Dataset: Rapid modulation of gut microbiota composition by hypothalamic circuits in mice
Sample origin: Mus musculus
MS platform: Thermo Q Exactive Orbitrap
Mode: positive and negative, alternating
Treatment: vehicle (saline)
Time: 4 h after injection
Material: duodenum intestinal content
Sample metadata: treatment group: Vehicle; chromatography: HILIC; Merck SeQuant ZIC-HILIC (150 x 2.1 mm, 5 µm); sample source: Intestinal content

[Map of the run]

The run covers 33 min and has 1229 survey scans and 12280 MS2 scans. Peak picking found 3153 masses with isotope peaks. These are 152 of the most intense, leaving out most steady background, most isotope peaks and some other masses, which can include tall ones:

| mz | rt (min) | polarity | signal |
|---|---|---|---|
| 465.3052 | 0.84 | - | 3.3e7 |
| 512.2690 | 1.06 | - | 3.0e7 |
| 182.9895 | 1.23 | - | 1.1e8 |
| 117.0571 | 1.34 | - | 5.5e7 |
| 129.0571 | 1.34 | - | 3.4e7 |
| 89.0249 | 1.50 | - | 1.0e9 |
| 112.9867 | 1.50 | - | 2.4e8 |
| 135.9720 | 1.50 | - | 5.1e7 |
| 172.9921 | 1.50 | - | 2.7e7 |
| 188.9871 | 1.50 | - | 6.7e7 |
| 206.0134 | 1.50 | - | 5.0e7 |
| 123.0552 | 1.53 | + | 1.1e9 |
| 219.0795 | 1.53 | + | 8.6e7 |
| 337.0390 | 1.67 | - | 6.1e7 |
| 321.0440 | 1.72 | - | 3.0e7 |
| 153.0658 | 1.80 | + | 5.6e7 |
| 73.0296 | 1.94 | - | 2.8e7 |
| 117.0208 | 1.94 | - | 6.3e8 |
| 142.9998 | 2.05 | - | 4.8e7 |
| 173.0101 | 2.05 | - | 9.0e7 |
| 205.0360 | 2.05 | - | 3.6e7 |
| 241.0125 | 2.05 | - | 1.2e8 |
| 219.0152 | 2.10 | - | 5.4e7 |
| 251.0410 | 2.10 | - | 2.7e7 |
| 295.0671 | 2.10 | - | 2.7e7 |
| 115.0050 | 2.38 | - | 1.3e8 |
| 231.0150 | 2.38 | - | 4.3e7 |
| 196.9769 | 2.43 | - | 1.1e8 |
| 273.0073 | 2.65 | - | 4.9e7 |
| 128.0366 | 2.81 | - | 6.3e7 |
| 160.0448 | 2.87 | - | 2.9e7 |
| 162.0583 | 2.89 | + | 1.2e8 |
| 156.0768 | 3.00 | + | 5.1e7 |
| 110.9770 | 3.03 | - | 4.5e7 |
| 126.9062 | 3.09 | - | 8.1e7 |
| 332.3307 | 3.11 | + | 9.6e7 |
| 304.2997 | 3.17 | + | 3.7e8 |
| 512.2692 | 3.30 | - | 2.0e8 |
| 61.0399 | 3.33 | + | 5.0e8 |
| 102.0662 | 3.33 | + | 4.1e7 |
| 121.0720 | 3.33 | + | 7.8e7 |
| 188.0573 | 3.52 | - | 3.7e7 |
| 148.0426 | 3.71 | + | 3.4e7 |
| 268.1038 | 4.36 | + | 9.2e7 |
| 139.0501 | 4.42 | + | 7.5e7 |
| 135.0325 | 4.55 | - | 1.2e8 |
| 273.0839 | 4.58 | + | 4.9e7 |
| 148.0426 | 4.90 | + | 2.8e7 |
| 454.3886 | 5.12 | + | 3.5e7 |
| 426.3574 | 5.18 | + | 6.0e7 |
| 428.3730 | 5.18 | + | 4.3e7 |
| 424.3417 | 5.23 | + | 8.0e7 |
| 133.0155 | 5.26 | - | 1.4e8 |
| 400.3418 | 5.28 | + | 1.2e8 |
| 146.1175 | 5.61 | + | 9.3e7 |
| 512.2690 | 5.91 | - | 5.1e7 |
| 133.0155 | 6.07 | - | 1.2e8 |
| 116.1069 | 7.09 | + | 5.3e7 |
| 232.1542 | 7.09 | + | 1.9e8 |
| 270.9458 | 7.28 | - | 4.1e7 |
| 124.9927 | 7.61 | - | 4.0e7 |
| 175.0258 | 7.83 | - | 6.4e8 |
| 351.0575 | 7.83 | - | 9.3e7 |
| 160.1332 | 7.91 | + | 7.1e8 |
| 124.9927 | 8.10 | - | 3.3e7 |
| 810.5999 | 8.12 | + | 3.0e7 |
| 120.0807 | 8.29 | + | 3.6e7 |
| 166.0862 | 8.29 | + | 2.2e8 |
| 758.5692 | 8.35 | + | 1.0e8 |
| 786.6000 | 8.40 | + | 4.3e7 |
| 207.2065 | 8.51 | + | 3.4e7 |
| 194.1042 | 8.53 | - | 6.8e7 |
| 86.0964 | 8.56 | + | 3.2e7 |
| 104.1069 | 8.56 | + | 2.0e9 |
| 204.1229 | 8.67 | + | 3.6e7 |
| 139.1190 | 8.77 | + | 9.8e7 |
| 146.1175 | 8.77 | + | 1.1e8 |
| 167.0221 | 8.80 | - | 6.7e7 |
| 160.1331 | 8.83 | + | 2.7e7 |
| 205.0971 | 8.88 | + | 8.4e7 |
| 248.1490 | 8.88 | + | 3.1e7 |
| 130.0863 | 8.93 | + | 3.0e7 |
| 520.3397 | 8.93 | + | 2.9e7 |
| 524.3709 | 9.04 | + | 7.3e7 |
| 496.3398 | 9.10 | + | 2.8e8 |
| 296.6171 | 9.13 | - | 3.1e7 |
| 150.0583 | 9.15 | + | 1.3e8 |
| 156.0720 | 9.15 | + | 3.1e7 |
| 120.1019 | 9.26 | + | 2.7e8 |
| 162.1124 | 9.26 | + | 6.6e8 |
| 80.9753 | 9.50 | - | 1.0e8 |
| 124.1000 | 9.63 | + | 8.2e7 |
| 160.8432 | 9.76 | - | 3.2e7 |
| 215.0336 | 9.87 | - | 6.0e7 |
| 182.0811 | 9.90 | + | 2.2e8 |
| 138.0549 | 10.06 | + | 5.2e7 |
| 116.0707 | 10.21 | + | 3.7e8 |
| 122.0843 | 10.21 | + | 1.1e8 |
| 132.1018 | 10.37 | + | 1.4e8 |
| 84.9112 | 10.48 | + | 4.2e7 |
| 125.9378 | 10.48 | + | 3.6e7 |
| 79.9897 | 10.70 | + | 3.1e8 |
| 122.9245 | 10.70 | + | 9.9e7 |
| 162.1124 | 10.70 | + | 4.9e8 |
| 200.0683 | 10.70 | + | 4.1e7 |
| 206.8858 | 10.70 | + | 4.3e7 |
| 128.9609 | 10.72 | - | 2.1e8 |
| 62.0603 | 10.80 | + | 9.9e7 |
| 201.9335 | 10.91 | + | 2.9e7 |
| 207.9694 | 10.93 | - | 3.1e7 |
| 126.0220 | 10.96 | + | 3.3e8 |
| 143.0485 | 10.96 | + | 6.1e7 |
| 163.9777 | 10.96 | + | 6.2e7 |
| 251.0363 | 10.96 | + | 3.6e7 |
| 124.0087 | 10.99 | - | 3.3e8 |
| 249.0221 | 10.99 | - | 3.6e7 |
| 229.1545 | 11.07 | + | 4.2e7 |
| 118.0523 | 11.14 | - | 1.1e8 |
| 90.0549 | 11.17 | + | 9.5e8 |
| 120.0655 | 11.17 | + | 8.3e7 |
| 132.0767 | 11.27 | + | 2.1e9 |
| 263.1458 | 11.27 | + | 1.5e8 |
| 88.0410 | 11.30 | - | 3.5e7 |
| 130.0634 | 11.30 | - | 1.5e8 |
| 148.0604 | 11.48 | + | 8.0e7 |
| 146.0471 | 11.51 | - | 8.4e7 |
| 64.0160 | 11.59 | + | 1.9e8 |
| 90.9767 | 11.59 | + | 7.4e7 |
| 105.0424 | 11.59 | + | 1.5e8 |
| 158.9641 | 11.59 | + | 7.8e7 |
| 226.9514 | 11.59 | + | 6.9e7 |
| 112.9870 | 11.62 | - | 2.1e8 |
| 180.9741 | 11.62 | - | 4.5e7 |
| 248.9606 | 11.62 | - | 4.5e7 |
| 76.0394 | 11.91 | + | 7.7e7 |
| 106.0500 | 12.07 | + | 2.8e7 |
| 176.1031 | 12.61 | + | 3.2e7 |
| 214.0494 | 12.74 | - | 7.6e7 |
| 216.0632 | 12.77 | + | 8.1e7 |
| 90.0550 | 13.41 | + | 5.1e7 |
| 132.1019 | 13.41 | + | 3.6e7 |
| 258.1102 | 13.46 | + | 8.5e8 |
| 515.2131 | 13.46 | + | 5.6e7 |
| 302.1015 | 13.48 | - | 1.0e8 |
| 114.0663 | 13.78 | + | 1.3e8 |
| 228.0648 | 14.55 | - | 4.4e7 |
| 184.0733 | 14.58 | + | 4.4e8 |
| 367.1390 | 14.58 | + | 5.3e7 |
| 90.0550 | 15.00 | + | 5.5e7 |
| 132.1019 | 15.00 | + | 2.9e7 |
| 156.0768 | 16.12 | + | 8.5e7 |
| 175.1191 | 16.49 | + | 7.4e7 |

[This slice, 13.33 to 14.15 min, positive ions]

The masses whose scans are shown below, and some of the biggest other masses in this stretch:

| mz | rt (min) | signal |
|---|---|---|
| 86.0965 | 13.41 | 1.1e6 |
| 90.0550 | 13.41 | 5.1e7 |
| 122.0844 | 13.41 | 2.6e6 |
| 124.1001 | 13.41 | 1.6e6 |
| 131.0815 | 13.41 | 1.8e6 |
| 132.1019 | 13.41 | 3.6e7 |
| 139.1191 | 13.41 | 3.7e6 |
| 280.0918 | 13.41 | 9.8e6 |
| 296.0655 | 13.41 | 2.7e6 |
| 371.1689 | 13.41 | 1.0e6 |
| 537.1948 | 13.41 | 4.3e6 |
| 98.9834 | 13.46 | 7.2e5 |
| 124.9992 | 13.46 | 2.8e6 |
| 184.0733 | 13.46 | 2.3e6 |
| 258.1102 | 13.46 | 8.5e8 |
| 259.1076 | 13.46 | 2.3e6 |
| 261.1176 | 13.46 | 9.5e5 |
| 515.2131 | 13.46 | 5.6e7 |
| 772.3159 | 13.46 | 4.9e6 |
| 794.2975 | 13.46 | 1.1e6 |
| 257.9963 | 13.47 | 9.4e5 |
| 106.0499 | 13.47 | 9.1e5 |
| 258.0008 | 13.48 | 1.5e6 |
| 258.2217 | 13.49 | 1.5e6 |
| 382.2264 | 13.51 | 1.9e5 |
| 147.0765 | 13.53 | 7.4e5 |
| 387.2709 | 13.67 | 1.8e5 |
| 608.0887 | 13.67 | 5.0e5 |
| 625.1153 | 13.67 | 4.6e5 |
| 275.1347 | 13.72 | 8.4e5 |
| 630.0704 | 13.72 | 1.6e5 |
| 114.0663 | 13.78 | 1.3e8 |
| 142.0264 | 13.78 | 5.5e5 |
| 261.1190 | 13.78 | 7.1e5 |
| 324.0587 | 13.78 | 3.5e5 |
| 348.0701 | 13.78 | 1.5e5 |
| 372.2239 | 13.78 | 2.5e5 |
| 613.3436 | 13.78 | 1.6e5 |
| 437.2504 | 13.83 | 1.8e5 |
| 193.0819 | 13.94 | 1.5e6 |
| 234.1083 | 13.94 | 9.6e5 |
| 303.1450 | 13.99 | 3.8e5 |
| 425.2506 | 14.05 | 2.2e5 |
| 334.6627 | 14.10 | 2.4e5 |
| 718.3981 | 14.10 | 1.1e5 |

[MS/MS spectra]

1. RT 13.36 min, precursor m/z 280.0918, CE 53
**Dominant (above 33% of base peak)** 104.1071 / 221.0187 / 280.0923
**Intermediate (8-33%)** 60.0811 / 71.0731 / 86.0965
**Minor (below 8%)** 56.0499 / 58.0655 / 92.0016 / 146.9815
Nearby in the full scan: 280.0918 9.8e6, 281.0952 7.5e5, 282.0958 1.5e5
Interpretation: [M+Na]+, C8H20NO6P, C[N+](C)(C)CCOP(=O)([O-])OCC(O)CO, Glycero-3-phosphocholine [level 2].
Peaks:
- 280.0923 C8H20NNaO6P+ (precursor)
- 221.0187 C5H11NaO6P+ (loss of C3H9N)
- 146.9815 C2H5NaO4P+
- 104.1071 C5H14NO+ choline
- 86.0965 C5H12N+
- 60.0811 C3H10N+ protonated trimethylamine
- 58.0655 C3H8N+ dimethyliminium

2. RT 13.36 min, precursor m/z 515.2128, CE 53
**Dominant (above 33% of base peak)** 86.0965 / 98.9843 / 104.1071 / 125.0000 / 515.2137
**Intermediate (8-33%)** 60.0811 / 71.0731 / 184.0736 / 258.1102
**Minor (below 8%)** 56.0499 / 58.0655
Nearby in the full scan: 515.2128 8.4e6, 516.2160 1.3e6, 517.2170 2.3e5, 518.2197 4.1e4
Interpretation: Appears at about the same time as scan 1, and together they fit one molecule, C8H20NO6P, as [M+Na]+ there and [2M+H]+ here. That would make the ion C16H41N2O12P2+.
Peaks:
- 515.2137 C16H41N2O12P2+ (precursor)
- 258.1102 C8H21NO6P+
- 184.0736 C5H15NO4P+
- 125.0000 C2H6O4P+
- 104.1071 C5H14NO+
- 98.9843 H4O4P+
- 86.0965 C5H12N+
- 60.0811 C3H10N+
- 58.0655 C3H8N+
- 56.0499 C3H6N+

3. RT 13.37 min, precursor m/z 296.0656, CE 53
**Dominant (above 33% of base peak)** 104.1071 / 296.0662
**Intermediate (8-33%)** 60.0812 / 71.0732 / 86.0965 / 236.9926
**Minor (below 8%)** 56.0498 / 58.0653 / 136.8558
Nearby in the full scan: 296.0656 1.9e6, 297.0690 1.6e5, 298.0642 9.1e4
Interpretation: Comes out with scan 1, and together they fit one molecule, C8H20NO6P, as [M+Na]+ there and [M+K]+ here. C8H20NO6P, seen as [M+K]+; assigned to Glycero-3-phosphocholine, C[N+](C)(C)CCOP(=O)([O-])OCC(O)CO. (p = 0.93). Likely class: Glycerophospholipids.
Chance of each structure for C8H20NO6P [M+K]+:
- 0.93 Glycero-3-phosphocholine, C[N+](C)(C)CCOP(=O)([O-])OCC(O)CO
- 0.07 not listed
Peaks:
- 296.0662 C8H20KNO6P+ (precursor)
- 236.9926 C5H11KO6P+ (loss of C3H9N)
- 104.1071 C5H14NO+ choline
- 86.0965 C5H12N+
- 60.0812 C3H10N+ protonated trimethylamine
- 58.0653 C3H8N+ dimethyliminium
- 56.0498 C3H6N+

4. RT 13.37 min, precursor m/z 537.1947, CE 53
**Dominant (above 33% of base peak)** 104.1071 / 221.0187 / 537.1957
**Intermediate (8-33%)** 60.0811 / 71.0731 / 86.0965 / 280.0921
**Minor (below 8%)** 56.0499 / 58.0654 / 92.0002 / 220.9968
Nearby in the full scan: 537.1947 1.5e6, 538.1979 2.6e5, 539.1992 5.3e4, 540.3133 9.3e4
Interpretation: Comes out with scan 1, and the two masses fit one molecule, C8H20NO6P, as [M+Na]+ there and [2M+Na]+ here. The ion is then C16H40N2NaO12P2+.
Peaks:
- 537.1957 C16H40N2NaO12P2+ (precursor)
- 280.0921 C8H20NNaO6P+
- 104.1071 C5H14NO+
- 86.0965 C5H12N+
- 60.0811 C3H10N+
- 56.0499 C3H6N+

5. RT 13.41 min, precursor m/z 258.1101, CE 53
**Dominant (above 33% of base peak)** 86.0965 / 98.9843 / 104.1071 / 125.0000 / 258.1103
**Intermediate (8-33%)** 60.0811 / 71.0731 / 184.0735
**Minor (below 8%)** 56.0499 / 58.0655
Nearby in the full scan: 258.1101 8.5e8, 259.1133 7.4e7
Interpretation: Elutes with scan 1, and the two masses fit one molecule, C8H20NO6P, as [M+Na]+ there and [M+H]+ here. Without that clue: [M]+, C8H21NO6P, C[N+](C)(C)CCOP(=O)(O)OCC(O)CO, Glycero-3-phosphocholine [level 2].
Peaks:
- 258.1103 C8H21NO6P+ (precursor)
- 184.0735 C5H15NO4P+ phosphocholine head group
- 125.0000 C2H6O4P+
- 104.1071 C5H14NO+ choline
- 98.9843 H4O4P+
- 86.0965 C5H12N+
- 60.0811 C3H10N+ protonated trimethylamine
- 58.0655 C3H8N+ dimethyliminium
- 56.0499 C3H6N+

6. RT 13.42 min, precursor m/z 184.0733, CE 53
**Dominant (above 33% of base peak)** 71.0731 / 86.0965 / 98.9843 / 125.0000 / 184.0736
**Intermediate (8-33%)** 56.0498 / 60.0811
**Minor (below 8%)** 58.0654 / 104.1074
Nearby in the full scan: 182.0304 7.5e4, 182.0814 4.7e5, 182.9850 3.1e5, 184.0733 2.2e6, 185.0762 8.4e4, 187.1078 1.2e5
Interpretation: Ion formula C5H15NO4P+; adduct and structure open. (p = 1.00).
Peaks:
- 184.0736 C5H15NO4P+ (precursor)
- 125.0000 C2H6O4P+ (loss of C3H9N)
- 104.1074 C5H14NO+ (loss of HPO3)
- 98.9843 H4O4P+ (loss of C5H11N)
- 86.0965 C5H12N+ (loss of H3PO4)
- 60.0811 C3H10N+
- 58.0654 C3H8N+
- 56.0498 C3H6N+

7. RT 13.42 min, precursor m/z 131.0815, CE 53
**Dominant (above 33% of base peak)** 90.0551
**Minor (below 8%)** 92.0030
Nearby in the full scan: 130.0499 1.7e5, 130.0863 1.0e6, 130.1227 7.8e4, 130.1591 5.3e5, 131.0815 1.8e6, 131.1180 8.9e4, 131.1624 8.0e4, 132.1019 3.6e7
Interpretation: Ion formula C5H11N2O2+; adduct and structure open. (p = 0.98).
Peaks:
- 90.0551 C3H8NO2+ (loss of C2H3N)

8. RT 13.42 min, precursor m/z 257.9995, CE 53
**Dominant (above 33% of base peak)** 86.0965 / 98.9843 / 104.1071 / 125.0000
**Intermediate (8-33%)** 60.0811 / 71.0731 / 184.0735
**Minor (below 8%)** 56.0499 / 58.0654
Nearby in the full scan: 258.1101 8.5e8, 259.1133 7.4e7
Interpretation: Small ions: 56.0499 C3H6N+. The spectrum may be mixed.

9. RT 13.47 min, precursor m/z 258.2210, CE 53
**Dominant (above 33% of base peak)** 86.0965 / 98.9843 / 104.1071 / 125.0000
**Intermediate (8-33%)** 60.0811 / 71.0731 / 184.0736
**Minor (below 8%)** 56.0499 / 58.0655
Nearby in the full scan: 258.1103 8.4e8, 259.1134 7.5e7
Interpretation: Small ions: 86.0965 C5H12N+, 60.0811 C3H10N+, 58.0655 C3H8N+, 56.0499 C3H6N+. The spectrum may be mixed.

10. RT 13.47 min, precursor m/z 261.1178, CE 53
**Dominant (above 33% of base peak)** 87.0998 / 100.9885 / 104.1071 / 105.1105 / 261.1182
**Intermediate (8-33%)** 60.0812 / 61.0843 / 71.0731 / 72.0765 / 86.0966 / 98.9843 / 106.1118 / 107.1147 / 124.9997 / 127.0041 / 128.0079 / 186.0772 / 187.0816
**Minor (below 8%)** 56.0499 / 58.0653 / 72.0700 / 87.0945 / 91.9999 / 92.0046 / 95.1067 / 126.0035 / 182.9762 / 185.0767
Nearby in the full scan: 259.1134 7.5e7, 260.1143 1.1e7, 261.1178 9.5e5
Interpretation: Small ions: 104.1071 C5H14NO+, 60.0812 C3H10N+, 58.0653 C3H8N+, 56.0499 C3H6N+. Commonly read as 104.1071 (choline), though other structures fit.

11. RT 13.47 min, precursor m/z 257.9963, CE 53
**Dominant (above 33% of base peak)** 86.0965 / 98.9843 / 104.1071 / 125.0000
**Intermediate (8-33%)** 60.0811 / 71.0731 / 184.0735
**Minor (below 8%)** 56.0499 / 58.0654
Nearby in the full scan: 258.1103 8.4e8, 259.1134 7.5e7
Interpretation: Small ions: 56.0499 C3H6N+. The spectrum may be mixed.

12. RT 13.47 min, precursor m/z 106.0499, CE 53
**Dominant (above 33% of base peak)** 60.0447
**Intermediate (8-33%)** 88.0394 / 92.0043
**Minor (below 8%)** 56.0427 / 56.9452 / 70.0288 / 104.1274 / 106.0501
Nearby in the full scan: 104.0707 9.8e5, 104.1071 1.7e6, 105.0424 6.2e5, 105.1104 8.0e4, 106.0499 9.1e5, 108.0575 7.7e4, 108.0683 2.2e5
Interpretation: Ion formula C3H8NO3+; adduct and structure open. (p = 1.00).
Peaks:
- 106.0501 C3H8NO3+ (precursor)
- 88.0394 C3H6NO2+ (loss of H2O)
- 60.0447 C2H6NO+ (loss of CH2O2)

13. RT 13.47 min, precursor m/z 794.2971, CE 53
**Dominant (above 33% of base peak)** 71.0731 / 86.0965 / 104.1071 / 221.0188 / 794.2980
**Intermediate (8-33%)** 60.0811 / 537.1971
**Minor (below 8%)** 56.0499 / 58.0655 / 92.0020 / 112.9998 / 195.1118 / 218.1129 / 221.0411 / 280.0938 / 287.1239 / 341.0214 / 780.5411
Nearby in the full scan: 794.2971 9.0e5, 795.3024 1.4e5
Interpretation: Small ions: 104.1071 C5H14NO+, 86.0965 C5H12N+, 60.0811 C3H10N+, 56.0499 C3H6N+. Commonly read as 104.1071 (choline), 86.0965 (leucine or isoleucine immonium), though other structures fit.

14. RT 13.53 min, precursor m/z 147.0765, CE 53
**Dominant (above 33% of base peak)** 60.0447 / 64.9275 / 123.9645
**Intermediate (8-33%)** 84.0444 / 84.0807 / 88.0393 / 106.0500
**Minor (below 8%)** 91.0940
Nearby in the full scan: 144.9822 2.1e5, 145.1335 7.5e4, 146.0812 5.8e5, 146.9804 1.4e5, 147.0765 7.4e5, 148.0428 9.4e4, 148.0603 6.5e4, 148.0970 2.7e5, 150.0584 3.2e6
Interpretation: Ion formula C5H11N2O3+; adduct and structure open. (p = 1.00). Likely class: Carboxylic acids and derivatives.
Peaks:
- 106.0500 C3H8NO3+ (loss of C2H3N)
- 88.0393 C3H6NO2+ (loss of C2H5NO)
- 84.0444 C4H6NO+ (loss of CH5NO2)
- 60.0447 C2H6NO+ (loss of C3H5NO2)

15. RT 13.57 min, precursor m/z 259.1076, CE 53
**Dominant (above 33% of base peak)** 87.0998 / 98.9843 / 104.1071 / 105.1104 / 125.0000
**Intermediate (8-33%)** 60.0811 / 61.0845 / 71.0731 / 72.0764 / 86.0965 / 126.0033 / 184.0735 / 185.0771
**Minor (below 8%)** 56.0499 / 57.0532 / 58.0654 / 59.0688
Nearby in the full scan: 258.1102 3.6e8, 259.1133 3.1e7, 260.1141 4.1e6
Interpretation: Small ions: 104.1071 C5H14NO+, 86.0965 C5H12N+, 60.0811 C3H10N+, 58.0654 C3H8N+, 56.0499 C3H6N+. Commonly read as 104.1071 (choline), though other structures fit. The spectrum may be mixed.

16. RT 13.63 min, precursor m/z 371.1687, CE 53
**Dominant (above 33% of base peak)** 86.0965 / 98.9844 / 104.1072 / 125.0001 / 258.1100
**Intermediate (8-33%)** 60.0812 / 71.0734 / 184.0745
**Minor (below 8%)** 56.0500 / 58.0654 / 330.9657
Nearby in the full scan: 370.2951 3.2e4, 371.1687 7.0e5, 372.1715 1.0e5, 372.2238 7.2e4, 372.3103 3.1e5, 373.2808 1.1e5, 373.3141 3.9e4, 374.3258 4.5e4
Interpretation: Tentative formulas, best first: C12H28N4O7P+, score 0.35; C17H24N4NaO4+, score 0.10. Small ions: 104.1072 C5H14NO+, 86.0965 C5H12N+, 60.0812 C3H10N+, 58.0654 C3H8N+, 56.0500 C3H6N+. Commonly read as 104.1072 (choline), though other structures fit.

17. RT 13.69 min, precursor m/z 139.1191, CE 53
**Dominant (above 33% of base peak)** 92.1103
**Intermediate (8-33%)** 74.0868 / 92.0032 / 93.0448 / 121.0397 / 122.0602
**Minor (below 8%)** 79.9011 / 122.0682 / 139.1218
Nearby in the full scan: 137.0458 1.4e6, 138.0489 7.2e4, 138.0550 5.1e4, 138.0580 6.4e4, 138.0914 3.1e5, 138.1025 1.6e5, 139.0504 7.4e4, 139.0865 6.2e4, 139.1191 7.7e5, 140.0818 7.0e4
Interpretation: Unknown.

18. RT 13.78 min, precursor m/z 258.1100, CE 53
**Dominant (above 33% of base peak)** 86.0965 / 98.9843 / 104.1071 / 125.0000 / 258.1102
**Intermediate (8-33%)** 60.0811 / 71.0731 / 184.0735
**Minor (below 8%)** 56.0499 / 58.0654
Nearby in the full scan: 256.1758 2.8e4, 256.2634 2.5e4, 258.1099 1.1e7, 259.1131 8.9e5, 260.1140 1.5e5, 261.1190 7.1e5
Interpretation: This mass peaks at the same time as that of scan 1, and the two masses fit one molecule, C8H20NO6P, as [M+Na]+ there and [M+H]+ here. Without that clue: C8H21NO6P, seen as [M]+. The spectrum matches Glycero-3-phosphocholine, C[N+](C)(C)CCOP(=O)(O)OCC(O)CO (MSI level 2).
Peaks:
- 258.1102 C8H21NO6P+ (precursor)
- 184.0735 C5H15NO4P+ phosphocholine head group
- 125.0000 C2H6O4P+
- 104.1071 C5H14NO+ choline
- 98.9843 H4O4P+
- 86.0965 C5H12N+
- 60.0811 C3H10N+ protonated trimethylamine
- 58.0654 C3H8N+ dimethyliminium
- 56.0499 C3H6N+

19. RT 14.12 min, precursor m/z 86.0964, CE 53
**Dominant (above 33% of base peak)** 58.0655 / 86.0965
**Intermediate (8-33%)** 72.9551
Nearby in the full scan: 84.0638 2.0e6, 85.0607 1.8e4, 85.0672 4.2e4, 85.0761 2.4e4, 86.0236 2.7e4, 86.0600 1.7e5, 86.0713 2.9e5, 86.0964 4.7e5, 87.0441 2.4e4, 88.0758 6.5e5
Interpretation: This mass peaks at the same time as that of scan 1, whose fragments include this mass, so it may be a piece broken off in the ion source. From this scan alone: Likely formula C5H11N ([M+H]+, ion C5H12N+). A better scan would help confirm this. (p = 0.81) The spectrum may be mixed.
Chance of each structure for C5H11N [M+H]+:
- 0.32 Piperidine, C1CCNCC1
- 0.68 not listed
Peaks:
- 86.0965 C5H12N+ (precursor)
- 58.0655 C3H8N+ (loss of C2H4)

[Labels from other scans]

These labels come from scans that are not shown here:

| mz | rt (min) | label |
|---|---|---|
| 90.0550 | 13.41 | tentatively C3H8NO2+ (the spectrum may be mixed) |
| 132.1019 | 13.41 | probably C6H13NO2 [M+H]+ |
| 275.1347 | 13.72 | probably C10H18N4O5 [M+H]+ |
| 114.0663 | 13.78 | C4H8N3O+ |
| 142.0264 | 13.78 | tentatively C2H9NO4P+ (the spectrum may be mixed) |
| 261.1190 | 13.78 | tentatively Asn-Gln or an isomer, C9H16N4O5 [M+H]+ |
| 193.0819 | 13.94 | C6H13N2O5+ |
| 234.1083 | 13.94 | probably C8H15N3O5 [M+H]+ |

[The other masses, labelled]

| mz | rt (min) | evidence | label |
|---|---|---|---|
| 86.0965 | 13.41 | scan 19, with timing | C5H12N+, probably an in-source fragment of the molecule that gives 258.1102 (putatively Glycero-3-phosphocholine) |
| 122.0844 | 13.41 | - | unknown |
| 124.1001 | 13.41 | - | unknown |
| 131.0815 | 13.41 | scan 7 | C5H11N2O2+ |
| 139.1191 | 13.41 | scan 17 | unknown |
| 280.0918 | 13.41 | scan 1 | putatively Glycero-3-phosphocholine, C8H20NO6P [M+Na]+ |
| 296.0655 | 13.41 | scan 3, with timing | probably [M+K]+ of the molecule that gives 280.0918 (putatively Glycero-3-phosphocholine) |
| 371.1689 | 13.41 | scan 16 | unknown |
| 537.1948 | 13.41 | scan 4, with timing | probably [2M+Na]+ of the molecule that gives 280.0918 (putatively Glycero-3-phosphocholine) |
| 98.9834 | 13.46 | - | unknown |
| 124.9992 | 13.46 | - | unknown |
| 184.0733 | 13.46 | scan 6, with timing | C5H15NO4P+, probably an in-source fragment of the molecule that gives 258.1102 (putatively Glycero-3-phosphocholine) |
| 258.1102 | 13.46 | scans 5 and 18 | putatively Glycero-3-phosphocholine, C8H21NO6P [M]+ |
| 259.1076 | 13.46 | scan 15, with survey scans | probably an isotope peak of 258.1102 |
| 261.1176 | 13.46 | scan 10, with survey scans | probably an isotope peak of 258.1102 |
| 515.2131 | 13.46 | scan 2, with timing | probably [2M+H]+ of the molecule that gives 280.0918 (putatively Glycero-3-phosphocholine) |
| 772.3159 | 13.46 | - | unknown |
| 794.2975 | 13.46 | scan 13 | unknown |
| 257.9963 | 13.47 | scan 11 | unknown |
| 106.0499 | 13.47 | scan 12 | C3H8NO3+ |
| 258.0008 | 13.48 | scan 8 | unknown |
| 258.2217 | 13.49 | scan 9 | unknown |
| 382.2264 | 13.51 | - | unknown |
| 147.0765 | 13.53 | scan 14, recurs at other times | C5H11N2O3+ (perhaps background, or a peak's tail) |
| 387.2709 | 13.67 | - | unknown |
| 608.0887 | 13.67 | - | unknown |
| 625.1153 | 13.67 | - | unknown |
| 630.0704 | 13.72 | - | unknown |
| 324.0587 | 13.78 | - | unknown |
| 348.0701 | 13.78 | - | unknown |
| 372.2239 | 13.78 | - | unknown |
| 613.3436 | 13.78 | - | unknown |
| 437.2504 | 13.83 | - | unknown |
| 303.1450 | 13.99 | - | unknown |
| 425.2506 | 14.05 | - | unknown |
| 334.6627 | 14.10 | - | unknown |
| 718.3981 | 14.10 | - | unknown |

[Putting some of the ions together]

- At 13.41 min, 4 masses probably come from one molecule, putatively Glycero-3-phosphocholine (C8H20NO6P): 280.0918 [M+Na]+, 296.0655 [M+K]+, 515.2131 [2M+H]+ and 537.1948 [2M+Na]+.
- At 13.46 min, 3 masses probably come from one molecule, putatively Glycero-3-phosphocholine (C8H21NO6P): 258.1102 [M]+, 86.0965 fragment and 184.0733 fragment.